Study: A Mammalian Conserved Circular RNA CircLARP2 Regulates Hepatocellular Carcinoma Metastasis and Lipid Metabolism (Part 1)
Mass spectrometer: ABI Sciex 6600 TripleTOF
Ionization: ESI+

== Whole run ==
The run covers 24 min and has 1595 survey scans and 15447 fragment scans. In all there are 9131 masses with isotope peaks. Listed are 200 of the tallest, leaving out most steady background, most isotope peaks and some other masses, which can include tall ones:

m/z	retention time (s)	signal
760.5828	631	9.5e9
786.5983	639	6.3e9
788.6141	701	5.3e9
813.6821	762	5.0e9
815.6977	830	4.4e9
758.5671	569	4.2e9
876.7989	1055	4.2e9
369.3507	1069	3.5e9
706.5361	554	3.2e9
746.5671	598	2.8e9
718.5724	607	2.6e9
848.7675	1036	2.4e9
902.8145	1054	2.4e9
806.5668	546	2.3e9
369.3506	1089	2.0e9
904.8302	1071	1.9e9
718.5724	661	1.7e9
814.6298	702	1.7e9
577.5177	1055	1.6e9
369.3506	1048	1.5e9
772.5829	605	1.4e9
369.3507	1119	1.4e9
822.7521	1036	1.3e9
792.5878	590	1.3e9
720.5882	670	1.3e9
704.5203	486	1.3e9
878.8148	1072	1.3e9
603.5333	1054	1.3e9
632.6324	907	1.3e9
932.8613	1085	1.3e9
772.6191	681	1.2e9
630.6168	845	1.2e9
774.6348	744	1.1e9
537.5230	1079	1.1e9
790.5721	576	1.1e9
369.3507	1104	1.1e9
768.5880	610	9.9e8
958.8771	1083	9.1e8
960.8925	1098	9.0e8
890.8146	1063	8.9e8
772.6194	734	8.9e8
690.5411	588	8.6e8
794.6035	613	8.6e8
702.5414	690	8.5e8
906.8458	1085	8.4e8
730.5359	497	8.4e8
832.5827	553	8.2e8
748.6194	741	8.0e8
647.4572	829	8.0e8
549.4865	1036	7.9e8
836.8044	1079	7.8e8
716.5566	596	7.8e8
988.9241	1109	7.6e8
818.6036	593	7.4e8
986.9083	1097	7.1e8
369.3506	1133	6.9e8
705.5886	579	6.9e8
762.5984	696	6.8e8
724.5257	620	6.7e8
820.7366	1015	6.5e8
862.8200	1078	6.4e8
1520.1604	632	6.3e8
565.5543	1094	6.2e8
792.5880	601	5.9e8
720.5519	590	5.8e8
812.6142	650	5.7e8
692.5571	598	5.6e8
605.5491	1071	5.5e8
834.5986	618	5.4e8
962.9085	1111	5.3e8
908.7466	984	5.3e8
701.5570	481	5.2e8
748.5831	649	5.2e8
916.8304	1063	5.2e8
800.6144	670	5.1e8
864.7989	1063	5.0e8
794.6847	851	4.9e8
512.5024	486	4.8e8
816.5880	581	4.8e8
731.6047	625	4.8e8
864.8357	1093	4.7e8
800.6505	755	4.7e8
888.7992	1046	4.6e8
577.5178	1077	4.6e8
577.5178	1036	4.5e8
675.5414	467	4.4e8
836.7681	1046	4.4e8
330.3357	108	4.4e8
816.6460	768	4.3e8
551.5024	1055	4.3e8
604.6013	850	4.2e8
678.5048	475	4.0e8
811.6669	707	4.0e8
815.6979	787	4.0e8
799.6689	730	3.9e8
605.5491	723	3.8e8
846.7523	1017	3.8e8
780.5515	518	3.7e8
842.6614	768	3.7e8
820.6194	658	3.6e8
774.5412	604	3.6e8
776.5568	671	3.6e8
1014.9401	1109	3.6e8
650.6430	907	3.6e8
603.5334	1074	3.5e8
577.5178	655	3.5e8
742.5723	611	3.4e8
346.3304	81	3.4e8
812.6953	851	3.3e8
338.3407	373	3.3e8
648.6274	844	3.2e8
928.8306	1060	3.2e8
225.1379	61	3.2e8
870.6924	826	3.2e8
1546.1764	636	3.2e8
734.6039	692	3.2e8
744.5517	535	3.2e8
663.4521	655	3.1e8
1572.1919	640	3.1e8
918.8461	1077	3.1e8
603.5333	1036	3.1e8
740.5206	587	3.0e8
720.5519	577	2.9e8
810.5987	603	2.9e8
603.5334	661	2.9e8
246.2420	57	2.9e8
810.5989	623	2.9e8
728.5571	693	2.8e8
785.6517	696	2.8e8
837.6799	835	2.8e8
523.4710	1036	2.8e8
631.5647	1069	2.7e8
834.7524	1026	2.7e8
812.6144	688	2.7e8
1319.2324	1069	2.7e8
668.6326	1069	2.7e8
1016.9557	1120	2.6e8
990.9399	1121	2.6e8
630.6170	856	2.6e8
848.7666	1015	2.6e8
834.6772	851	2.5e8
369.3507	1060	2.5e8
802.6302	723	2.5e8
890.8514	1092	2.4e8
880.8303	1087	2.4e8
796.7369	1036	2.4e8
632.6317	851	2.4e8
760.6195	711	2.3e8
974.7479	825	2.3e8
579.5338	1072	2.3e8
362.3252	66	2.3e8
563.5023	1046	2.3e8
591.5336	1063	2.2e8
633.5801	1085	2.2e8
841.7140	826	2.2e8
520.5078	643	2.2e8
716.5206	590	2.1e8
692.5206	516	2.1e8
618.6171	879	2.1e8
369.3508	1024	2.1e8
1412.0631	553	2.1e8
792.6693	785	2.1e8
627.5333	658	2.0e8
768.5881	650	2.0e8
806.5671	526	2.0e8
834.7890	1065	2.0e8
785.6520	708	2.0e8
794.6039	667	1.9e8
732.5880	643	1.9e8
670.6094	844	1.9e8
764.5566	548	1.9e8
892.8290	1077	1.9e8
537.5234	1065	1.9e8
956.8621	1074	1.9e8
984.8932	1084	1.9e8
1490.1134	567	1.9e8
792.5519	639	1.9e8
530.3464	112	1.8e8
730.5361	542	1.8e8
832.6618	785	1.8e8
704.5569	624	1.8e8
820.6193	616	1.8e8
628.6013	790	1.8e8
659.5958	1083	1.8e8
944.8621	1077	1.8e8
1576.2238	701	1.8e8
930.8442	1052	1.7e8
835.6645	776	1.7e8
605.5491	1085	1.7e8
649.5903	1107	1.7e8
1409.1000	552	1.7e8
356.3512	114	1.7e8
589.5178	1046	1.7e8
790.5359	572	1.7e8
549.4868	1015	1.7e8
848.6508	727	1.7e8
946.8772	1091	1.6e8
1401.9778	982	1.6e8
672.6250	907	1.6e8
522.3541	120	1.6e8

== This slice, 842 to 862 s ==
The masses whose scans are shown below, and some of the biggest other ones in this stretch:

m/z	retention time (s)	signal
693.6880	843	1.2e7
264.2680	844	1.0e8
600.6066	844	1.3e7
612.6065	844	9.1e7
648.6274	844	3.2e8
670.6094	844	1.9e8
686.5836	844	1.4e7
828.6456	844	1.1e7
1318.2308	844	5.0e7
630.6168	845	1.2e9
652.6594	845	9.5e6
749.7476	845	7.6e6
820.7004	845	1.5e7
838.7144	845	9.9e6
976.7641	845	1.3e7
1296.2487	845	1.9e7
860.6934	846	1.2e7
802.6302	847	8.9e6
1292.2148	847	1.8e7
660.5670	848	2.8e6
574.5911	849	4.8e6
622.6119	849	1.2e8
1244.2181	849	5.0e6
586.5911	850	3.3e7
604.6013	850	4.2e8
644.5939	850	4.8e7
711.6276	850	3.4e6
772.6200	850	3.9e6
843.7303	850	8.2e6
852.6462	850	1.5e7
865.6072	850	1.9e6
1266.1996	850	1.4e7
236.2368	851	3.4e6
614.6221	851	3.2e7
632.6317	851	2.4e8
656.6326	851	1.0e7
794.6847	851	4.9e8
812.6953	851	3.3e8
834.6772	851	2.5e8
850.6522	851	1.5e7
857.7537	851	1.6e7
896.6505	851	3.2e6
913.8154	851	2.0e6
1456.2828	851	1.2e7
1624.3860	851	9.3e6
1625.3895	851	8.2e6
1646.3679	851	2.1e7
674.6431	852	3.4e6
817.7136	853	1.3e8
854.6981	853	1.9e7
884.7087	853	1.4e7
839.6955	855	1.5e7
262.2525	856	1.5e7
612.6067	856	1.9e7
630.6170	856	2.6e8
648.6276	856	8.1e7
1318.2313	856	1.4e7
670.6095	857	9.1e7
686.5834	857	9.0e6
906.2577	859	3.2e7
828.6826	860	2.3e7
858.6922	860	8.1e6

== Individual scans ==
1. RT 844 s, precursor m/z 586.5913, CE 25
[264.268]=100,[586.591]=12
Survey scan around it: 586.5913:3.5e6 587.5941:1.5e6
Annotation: Ion C40H76NO+, likely [M+H-2H2O]+ of C40H79NO3; structure open.
Peaks:
  264.268: C18H34N+
  586.591: C40H76NO+ (precursor)

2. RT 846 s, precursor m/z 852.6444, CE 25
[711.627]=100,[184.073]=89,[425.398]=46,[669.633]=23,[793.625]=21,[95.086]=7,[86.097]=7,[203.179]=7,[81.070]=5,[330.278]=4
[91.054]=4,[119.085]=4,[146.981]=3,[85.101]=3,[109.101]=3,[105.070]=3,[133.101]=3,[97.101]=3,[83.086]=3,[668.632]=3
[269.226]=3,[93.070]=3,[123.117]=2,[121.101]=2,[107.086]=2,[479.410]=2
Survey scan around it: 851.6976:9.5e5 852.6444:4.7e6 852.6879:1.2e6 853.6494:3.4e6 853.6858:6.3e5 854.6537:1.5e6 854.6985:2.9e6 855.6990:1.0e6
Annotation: Ion formula C49H91NO8P+; adduct and structure open.
Peaks:
  81.070: C6H9+
  86.097: C5H12N+
  95.086: C7H11+
  184.073: C5H15NO4P+
  203.179: C15H23+
  669.633: C42H86O3P+
  711.627: C47H83O4+

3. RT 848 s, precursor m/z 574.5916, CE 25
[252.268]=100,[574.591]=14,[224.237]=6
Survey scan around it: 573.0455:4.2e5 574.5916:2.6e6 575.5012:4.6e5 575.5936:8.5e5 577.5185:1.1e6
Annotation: Tentative formulas, best first: C39H76NO+ 0.89. Under C39H76NO+: fragments: 252.268 C17H34N+, 224.237 C15H30N+. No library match.

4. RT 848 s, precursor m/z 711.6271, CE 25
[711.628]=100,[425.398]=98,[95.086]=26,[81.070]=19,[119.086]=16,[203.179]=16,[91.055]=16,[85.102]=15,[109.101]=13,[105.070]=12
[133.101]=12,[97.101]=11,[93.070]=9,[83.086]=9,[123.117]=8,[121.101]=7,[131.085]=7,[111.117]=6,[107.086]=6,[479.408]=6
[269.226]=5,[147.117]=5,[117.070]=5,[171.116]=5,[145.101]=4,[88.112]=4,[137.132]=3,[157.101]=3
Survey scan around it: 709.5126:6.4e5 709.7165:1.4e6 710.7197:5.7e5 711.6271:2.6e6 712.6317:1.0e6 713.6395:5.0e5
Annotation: Small ions: 147.117 C11H15+, 133.101 C10H13+, 131.085 C10H11+, 123.117 C9H15+, 121.101 C9H13+, 119.086 C9H11+, 117.070 C9H9+, 111.117 C8H15+, 109.101 C8H13+, 107.086 C8H11+, 105.070 C8H9+, 97.101 C7H13+, 95.086 C7H11+, 93.070 C7H9+, 91.055 C7H7+, 85.102 C6H13+, 83.086 C6H11+, 81.070 C6H9+. Commonly read as 91.055 (benzyl or tropylium), though other structures fit. No formula scored well. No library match.

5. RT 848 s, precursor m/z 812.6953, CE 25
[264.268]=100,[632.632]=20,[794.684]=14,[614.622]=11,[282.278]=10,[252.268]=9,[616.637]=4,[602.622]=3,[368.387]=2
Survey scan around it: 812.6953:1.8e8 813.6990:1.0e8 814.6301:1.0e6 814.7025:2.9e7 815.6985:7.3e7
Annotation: hexosylceramide; HexCer 18:1;O2/24:0; C48H93NO8; [M+H]+.
Peaks:
  252.268: C17H34N+
  264.268: C18H34N+
  282.278: C18H36NO+
  614.622: C42H80NO+

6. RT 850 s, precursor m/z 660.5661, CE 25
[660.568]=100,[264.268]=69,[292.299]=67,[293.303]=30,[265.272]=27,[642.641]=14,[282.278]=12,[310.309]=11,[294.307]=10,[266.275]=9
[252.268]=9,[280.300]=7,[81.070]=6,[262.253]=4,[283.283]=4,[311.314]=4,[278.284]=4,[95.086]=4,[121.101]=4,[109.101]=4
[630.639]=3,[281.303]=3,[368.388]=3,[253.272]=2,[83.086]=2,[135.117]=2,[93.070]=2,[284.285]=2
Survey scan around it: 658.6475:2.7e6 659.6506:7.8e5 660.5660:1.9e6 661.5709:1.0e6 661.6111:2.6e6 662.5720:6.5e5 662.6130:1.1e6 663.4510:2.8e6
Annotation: Small ions: 121.101 C9H13+, 109.101 C8H13+, 95.086 C7H11+, 81.070 C6H9+. No formula scored well. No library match.

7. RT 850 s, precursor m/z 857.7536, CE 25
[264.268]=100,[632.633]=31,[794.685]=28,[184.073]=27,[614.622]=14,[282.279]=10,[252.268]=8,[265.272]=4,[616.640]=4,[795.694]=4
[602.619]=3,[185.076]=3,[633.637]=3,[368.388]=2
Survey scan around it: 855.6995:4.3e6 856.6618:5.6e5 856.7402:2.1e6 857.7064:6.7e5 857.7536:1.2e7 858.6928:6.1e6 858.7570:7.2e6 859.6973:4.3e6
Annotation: Lipid HexCer 44:1;O2 (C50H97NO8, [M+NH4]+); chains and positions are not fixed.
Peaks:
  252.268: C17H34N+
  264.268: C18H34N+
  282.279: C18H36NO+
  632.633: C42H82NO2+
  794.685: C48H92NO7+

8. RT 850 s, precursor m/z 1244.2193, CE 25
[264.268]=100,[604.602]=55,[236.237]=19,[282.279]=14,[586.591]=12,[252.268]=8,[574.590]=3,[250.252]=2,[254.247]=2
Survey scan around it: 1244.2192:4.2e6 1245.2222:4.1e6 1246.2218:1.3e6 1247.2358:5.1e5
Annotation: Appears at about the same time as scan 1, and the two masses fit one molecule, C40H79NO3, as [M+H-2H2O]+ there and [2M+H]+ here. That would make the ion C80H159N2O6+.
Peaks:
  236.237: C16H30N+
  252.268: C17H34N+
  264.268: C18H34N+
  282.279: C18H36NO+

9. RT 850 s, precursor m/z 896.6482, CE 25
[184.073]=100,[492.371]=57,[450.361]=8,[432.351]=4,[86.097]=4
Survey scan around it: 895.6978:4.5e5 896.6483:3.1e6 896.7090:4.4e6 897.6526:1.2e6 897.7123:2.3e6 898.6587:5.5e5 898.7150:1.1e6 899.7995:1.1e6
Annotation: Probably PC 41:1, C49H96NO8P, as [M+K]+. Another ion of the same compound would help confirm this. The spectrum may be mixed.

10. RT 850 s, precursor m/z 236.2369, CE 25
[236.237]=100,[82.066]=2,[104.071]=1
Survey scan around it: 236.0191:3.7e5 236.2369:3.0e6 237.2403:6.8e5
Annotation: Ion formula C16H30N+; adduct and structure open.
Peaks:
  82.066: C5H8N+
  236.237: C16H30N+ (precursor)

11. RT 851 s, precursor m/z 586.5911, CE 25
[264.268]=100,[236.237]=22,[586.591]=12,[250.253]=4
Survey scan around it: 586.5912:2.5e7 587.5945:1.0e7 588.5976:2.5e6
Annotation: Ion C40H76NO+, likely [M+H-2H2O]+ of C40H79NO3; structure open.
Peaks:
  236.237: C16H30N+
  264.268: C18H34N+
  586.591: C40H76NO+ (precursor)

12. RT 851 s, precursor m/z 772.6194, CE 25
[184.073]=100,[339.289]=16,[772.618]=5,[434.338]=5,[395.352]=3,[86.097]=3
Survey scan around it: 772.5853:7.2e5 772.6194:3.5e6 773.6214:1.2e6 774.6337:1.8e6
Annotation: ether phosphatidylcholine; PC O-36:2; C44H86NO7P; [M+H]+.
Peaks:
  184.073: C5H15NO4P+
  339.289: C21H39O3+
  434.338: C23H49NO4P+
  772.618: C44H87NO7P+ (precursor)

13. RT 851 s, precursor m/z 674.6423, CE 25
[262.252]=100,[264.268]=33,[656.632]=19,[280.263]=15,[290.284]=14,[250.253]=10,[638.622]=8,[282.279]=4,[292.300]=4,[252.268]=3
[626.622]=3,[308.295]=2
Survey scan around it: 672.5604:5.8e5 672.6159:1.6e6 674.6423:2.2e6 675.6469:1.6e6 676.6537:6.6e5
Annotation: Fragments are those of a ceramide. Mass fits Cer 44:3;O2, C44H83NO3, as [M+H]+. Sum composition; the individual chains are not resolved.
Peaks:
  250.253: C17H32N+
  262.252: C18H32N+
  264.268: C18H34N+
  280.263: C18H34NO+
  290.284: C20H36N+
  638.622: C44H80NO+ (2 H2O lost)
  656.632: C44H82NO2+ (H2O lost)

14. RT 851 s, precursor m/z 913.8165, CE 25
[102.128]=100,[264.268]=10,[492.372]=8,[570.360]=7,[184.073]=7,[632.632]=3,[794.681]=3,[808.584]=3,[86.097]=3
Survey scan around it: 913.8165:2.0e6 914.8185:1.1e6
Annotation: Ion C54H109N2O8+, likely [M+NH4]+ of C54H105NO8; structure open.
Peaks:
  102.128: C6H16N+

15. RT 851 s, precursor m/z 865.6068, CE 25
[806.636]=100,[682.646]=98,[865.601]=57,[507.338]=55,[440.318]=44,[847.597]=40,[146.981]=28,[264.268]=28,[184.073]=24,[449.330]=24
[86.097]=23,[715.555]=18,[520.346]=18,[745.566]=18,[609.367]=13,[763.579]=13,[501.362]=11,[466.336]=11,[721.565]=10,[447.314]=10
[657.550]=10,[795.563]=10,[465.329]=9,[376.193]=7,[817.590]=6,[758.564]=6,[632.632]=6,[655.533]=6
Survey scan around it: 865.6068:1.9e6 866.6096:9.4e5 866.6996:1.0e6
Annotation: Mass differences fit H2O to 847.597. Small ions: 86.097 C5H12N+. No formula scored well. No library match.

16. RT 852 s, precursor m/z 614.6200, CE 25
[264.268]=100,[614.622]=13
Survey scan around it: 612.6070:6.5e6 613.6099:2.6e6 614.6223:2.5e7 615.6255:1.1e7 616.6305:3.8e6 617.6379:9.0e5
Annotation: Appears at about the same time as scan 5, whose fragments include this mass, so it may be a piece broken off in the ion source. From this scan alone: Probably Cer 42:1;O2, C42H83NO3, as [M+H-2H2O]+.
Peaks:
  264.268: C18H34N+
  614.622: C42H80NO+ (precursor)

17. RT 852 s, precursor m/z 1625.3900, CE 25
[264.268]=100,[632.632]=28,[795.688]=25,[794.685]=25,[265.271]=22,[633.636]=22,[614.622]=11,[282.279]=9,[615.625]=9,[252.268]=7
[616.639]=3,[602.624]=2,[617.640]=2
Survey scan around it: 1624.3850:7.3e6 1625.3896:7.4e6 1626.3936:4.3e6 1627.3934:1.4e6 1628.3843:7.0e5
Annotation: Best ion formula, uncertain: C92H192N3O14P2+. Another ion of the same compound would help confirm this. Some main peaks are unassigned, so the spectrum may be mixed.

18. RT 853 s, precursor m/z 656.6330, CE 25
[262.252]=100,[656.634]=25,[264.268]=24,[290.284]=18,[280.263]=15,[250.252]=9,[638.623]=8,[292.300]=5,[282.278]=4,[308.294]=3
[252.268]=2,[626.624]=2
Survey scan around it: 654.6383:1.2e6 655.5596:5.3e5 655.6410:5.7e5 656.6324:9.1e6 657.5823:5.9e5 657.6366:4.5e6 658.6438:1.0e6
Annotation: Elutes with scan 13, and together they fit one molecule, C44H83NO3, as [M+H]+ there and [M+H-H2O]+ here. So this ion is probably C44H82NO2+.
Peaks:
  250.252: C17H32N+
  262.252: C18H32N+
  264.268: C18H34N+
  280.263: C18H34NO+
  290.284: C20H36N+
  292.300: C20H38N+
  638.623: C44H80NO+ (H2O lost)
  656.634: C44H82NO2+ (precursor)

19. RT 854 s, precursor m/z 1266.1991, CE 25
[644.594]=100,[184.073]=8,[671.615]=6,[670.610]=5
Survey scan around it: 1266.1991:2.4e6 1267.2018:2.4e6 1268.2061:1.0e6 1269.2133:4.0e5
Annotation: Appears at about the same time as scan 1, and the two masses fit one molecule, C40H79NO3, as [M+H-2H2O]+ there and [2M+Na]+ here. The ion is then C80H158N2NaO6+.

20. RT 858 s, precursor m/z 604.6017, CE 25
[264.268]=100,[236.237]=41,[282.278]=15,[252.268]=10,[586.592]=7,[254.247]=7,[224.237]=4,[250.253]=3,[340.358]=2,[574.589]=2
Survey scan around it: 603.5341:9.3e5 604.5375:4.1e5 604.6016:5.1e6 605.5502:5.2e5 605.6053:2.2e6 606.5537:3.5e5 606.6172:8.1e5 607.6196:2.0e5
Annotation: This mass peaks at the same time as that of scan 1, and together they fit one molecule, C40H79NO3, as [M+H-2H2O]+ there and [M+H-H2O]+ here. The ion is then C40H78NO2+.
Peaks:
  224.237: C15H30N+
  236.237: C16H30N+
  252.268: C17H34N+
  254.247: C16H32NO+
  264.268: C18H34N+
  282.278: C18H36NO+
  586.592: C40H76NO+ (H2O lost)

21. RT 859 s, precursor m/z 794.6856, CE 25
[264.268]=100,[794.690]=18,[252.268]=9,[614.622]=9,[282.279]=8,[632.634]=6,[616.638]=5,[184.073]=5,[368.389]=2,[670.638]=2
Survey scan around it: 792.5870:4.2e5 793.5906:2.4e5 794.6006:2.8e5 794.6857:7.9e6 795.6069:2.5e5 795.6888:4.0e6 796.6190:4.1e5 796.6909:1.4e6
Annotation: Comes out with scan 5, and together they fit one molecule, C48H93NO8, as [M+H]+ there and [M+H-H2O]+ here. So this ion is probably C48H92NO7+.
Peaks:
  252.268: C17H34N+
  264.268: C18H34N+
  282.279: C18H36NO+
  614.622: C42H80NO+
  616.638: C42H82NO+
  632.634: C42H82NO2+
  794.690: C48H92NO7+ (precursor)

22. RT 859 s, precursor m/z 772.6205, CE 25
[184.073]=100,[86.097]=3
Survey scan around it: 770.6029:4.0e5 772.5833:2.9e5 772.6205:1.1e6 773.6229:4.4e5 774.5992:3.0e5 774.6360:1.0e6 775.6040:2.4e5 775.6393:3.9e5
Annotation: ether phosphatidylcholine; PC O-36:2; C44H86NO7P; [M+H]+. Only the total of carbons and double bonds is known.
Peaks:
  184.073: C5H15NO4P+

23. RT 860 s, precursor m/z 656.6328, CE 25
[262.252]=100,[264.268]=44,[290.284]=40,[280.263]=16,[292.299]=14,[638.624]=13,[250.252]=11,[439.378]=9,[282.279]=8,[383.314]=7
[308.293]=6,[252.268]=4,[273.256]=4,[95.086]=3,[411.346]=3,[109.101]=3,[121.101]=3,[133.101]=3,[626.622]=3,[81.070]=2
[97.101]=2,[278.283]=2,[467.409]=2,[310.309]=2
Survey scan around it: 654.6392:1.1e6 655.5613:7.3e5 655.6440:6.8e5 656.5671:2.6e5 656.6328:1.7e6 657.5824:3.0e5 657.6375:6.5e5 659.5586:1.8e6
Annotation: Comes out with scan 13, and the two masses fit one molecule, C44H83NO3, as [M+H]+ there and [M+H-H2O]+ here. The ion is then C44H82NO2+.
Peaks:
  250.252: C17H32N+
  252.268: C17H34N+
  262.252: C18H32N+
  264.268: C18H34N+
  282.279: C18H36NO+
  290.284: C20H36N+
  638.624: C44H80NO+ (H2O lost)

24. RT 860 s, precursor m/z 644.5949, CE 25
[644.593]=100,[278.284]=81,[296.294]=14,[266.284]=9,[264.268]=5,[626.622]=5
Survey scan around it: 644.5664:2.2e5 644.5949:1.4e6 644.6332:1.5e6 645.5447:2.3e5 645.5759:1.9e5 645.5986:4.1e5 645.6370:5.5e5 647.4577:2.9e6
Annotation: A weak lead: Cer 40:1;O2, C40H79NO3, [M+Na]+. Another ion of the same compound would help confirm this. The spectrum may be mixed.
Peaks:
  264.268: C18H34N+
  266.284: C18H36N+
  278.284: C19H36N+
  296.294: C19H38NO+
  644.593: C40H79NNaO3+ (precursor)

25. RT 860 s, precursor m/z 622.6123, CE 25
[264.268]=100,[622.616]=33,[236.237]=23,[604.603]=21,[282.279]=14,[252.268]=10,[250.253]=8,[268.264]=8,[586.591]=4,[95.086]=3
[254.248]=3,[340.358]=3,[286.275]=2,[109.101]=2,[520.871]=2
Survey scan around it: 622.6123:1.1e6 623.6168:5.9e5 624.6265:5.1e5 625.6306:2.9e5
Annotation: Elutes with scan 24, and together they fit one molecule, C40H79NO3, as [M+Na]+ there and [M+H]+ here. Cer 18:1;O2/22:0, C40H79NO3, [M+H]+; ceramide by its class-specific fragments.
Peaks:
  236.237: C16H30N+
  250.253: C17H32N+
  252.268: C17H34N+
  264.268: C18H34N+
  268.264: C17H34NO+
  282.279: C18H36NO+
  586.591: C40H76NO+ (2 H2O lost)
  604.603: C40H78NO2+ (H2O lost)
  622.616: C40H80NO3+ (precursor)

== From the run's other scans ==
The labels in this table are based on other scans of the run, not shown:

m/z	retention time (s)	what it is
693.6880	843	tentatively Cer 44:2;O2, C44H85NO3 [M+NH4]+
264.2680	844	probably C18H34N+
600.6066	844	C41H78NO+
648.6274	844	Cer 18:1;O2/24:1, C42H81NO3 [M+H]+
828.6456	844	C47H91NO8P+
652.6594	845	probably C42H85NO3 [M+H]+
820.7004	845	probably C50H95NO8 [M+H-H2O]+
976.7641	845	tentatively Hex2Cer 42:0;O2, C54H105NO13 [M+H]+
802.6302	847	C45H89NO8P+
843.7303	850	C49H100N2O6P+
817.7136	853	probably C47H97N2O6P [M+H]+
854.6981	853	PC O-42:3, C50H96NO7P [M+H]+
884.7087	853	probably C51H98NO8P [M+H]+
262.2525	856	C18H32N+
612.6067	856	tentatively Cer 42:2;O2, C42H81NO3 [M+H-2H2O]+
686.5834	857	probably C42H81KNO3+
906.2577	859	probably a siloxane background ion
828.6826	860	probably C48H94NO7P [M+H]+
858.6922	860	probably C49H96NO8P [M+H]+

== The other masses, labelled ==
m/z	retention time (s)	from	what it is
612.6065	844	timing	probably [M+H-2H2O]+ of the molecule that gives 648.6274 (Cer 18:1;O2/24:1)
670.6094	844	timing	probably [M+Na]+ of the molecule that gives 648.6274 (Cer 18:1;O2/24:1)
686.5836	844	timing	probably [M+K]+ of the molecule that gives 648.6274 (Cer 18:1;O2/24:1)
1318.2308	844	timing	probably [2M+Na]+ of the molecule that gives 648.6274 (Cer 18:1;O2/24:1)
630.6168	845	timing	probably [M+H-H2O]+ of the molecule that gives 648.6274 (Cer 18:1;O2/24:1)
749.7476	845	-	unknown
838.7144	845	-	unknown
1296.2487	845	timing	probably [2M+H]+ of the molecule that gives 648.6274 (Cer 18:1;O2/24:1)
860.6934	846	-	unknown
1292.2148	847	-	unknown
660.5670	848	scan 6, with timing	probably [M+K]+ of the molecule that gives 622.6119 (Cer 18:1;O2/22:0)
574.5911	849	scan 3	unknown
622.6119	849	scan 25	Cer 18:1;O2/22:0, C40H79NO3 [M+H]+
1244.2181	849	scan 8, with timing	probably [2M+H]+ of the molecule that gives 622.6119 (Cer 18:1;O2/22:0)
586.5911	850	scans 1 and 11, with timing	probably [M+H-2H2O]+ of the molecule that gives 622.6119 (Cer 18:1;O2/22:0)
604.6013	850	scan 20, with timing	probably [M+H-H2O]+ of the molecule that gives 622.6119 (Cer 18:1;O2/22:0)
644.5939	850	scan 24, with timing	probably [M+Na]+ of the molecule that gives 622.6119 (Cer 18:1;O2/22:0)
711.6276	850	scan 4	unknown
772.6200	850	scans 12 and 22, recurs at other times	PC O-36:2, C44H86NO7P [M+H]+ (perhaps background, or a peak's tail)
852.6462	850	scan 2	C49H91NO8P+
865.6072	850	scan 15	unknown
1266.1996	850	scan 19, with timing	probably [2M+Na]+ of the molecule that gives 622.6119 (Cer 18:1;O2/22:0)
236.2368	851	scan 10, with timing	C16H30N+, probably an in-source fragment of the molecule that gives 622.6119 (Cer 18:1;O2/22:0)
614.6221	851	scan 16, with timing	likely Cer 42:1;O2, C42H83NO3 [M+H-2H2O]+, though it may just be an in-source fragment of the molecule that gives 812.6953 (HexCer 18:1;O2/24:0)
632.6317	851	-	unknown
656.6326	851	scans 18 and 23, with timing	probably [M+H-H2O]+ of the molecule that gives 674.6431 (Cer 44:3;O2)
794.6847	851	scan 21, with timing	probably [M+H-H2O]+ of the molecule that gives 812.6953 (HexCer 18:1;O2/24:0)
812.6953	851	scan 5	HexCer 18:1;O2/24:0, C48H93NO8 [M+H]+
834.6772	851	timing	probably [M+Na]+ of the molecule that gives 812.6953 (HexCer 18:1;O2/24:0)
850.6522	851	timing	probably [M+K]+ of the molecule that gives 812.6953 (HexCer 18:1;O2/24:0)
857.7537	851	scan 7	HexCer 44:1;O2, C50H97NO8 [M+NH4]+
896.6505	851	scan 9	likely PC 41:1, C49H96NO8P [M+K]+ (the spectrum may be mixed)
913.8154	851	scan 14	probably C54H105NO8 [M+NH4]+
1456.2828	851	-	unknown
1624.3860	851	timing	probably [2M+H]+ of the molecule that gives 812.6953 (HexCer 18:1;O2/24:0)
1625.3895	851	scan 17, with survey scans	probably an isotope peak of 1624.3860, and not the ion that its scan alone suggests
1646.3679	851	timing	probably [2M+Na]+ of the molecule that gives 812.6953 (HexCer 18:1;O2/24:0)
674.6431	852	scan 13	Cer 44:3;O2, C44H83NO3 [M+H]+
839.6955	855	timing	probably [M+Na]+ of the molecule that gives 817.7136 (C47H97N2O6P)
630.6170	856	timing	probably [M+H-H2O]+ of the molecule that gives 612.6067 (tentatively Cer 42:2;O2)
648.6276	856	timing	probably [M+H]+ of the molecule that gives 612.6067 (tentatively Cer 42:2;O2)
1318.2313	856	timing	probably [2M+Na]+ of the molecule that gives 612.6067 (tentatively Cer 42:2;O2)
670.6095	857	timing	probably [M+Na]+ of the molecule that gives 612.6067 (tentatively Cer 42:2;O2)

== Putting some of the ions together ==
- At 844 s, 7 masses probably come from one molecule, Cer 18:1;O2/24:1 (C42H81NO3): 648.6274 [M+H]+, 670.6094 [M+Na]+, 686.5836 [M+K]+, 630.6168 [M+H-H2O]+, 612.6065 [M+H-2H2O]+, 1296.2487 [2M+H]+ and 1318.2308 [2M+Na]+.
- At 849 s, 8 masses probably come from one molecule, Cer 18:1;O2/22:0 (C40H79NO3): 622.6119 [M+H]+, 644.5939 [M+Na]+, 660.5670 [M+K]+, 604.6013 [M+H-H2O]+, 586.5911 [M+H-2H2O]+, 1244.2181 [2M+H]+, 1266.1996 [2M+Na]+ and 236.2368 fragment.
- At 851 s, 6 masses probably come from one molecule, HexCer 18:1;O2/24:0 (C48H93NO8): 812.6953 [M+H]+, 834.6772 [M+Na]+, 850.6522 [M+K]+, 794.6847 [M+H-H2O]+, 1624.3860 [2M+H]+ and 1646.3679 [2M+Na]+.
- At 852 s, 2 masses probably come from one molecule, Cer 44:3;O2 (C44H83NO3): 674.6431 [M+H]+ and 656.6326 [M+H-H2O]+.
- At 853 s, 2 masses probably come from one molecule, C47H97N2O6P: 817.7136 [M+H]+ and 839.6955 [M+Na]+.
- At 856 s, 5 masses probably come from one molecule, tentatively Cer 42:2;O2 (C42H81NO3): 612.6067 [M+H-2H2O]+, 648.6276 [M+H]+, 670.6095 [M+Na]+, 630.6170 [M+H-H2O]+ and 1318.2313 [2M+Na]+.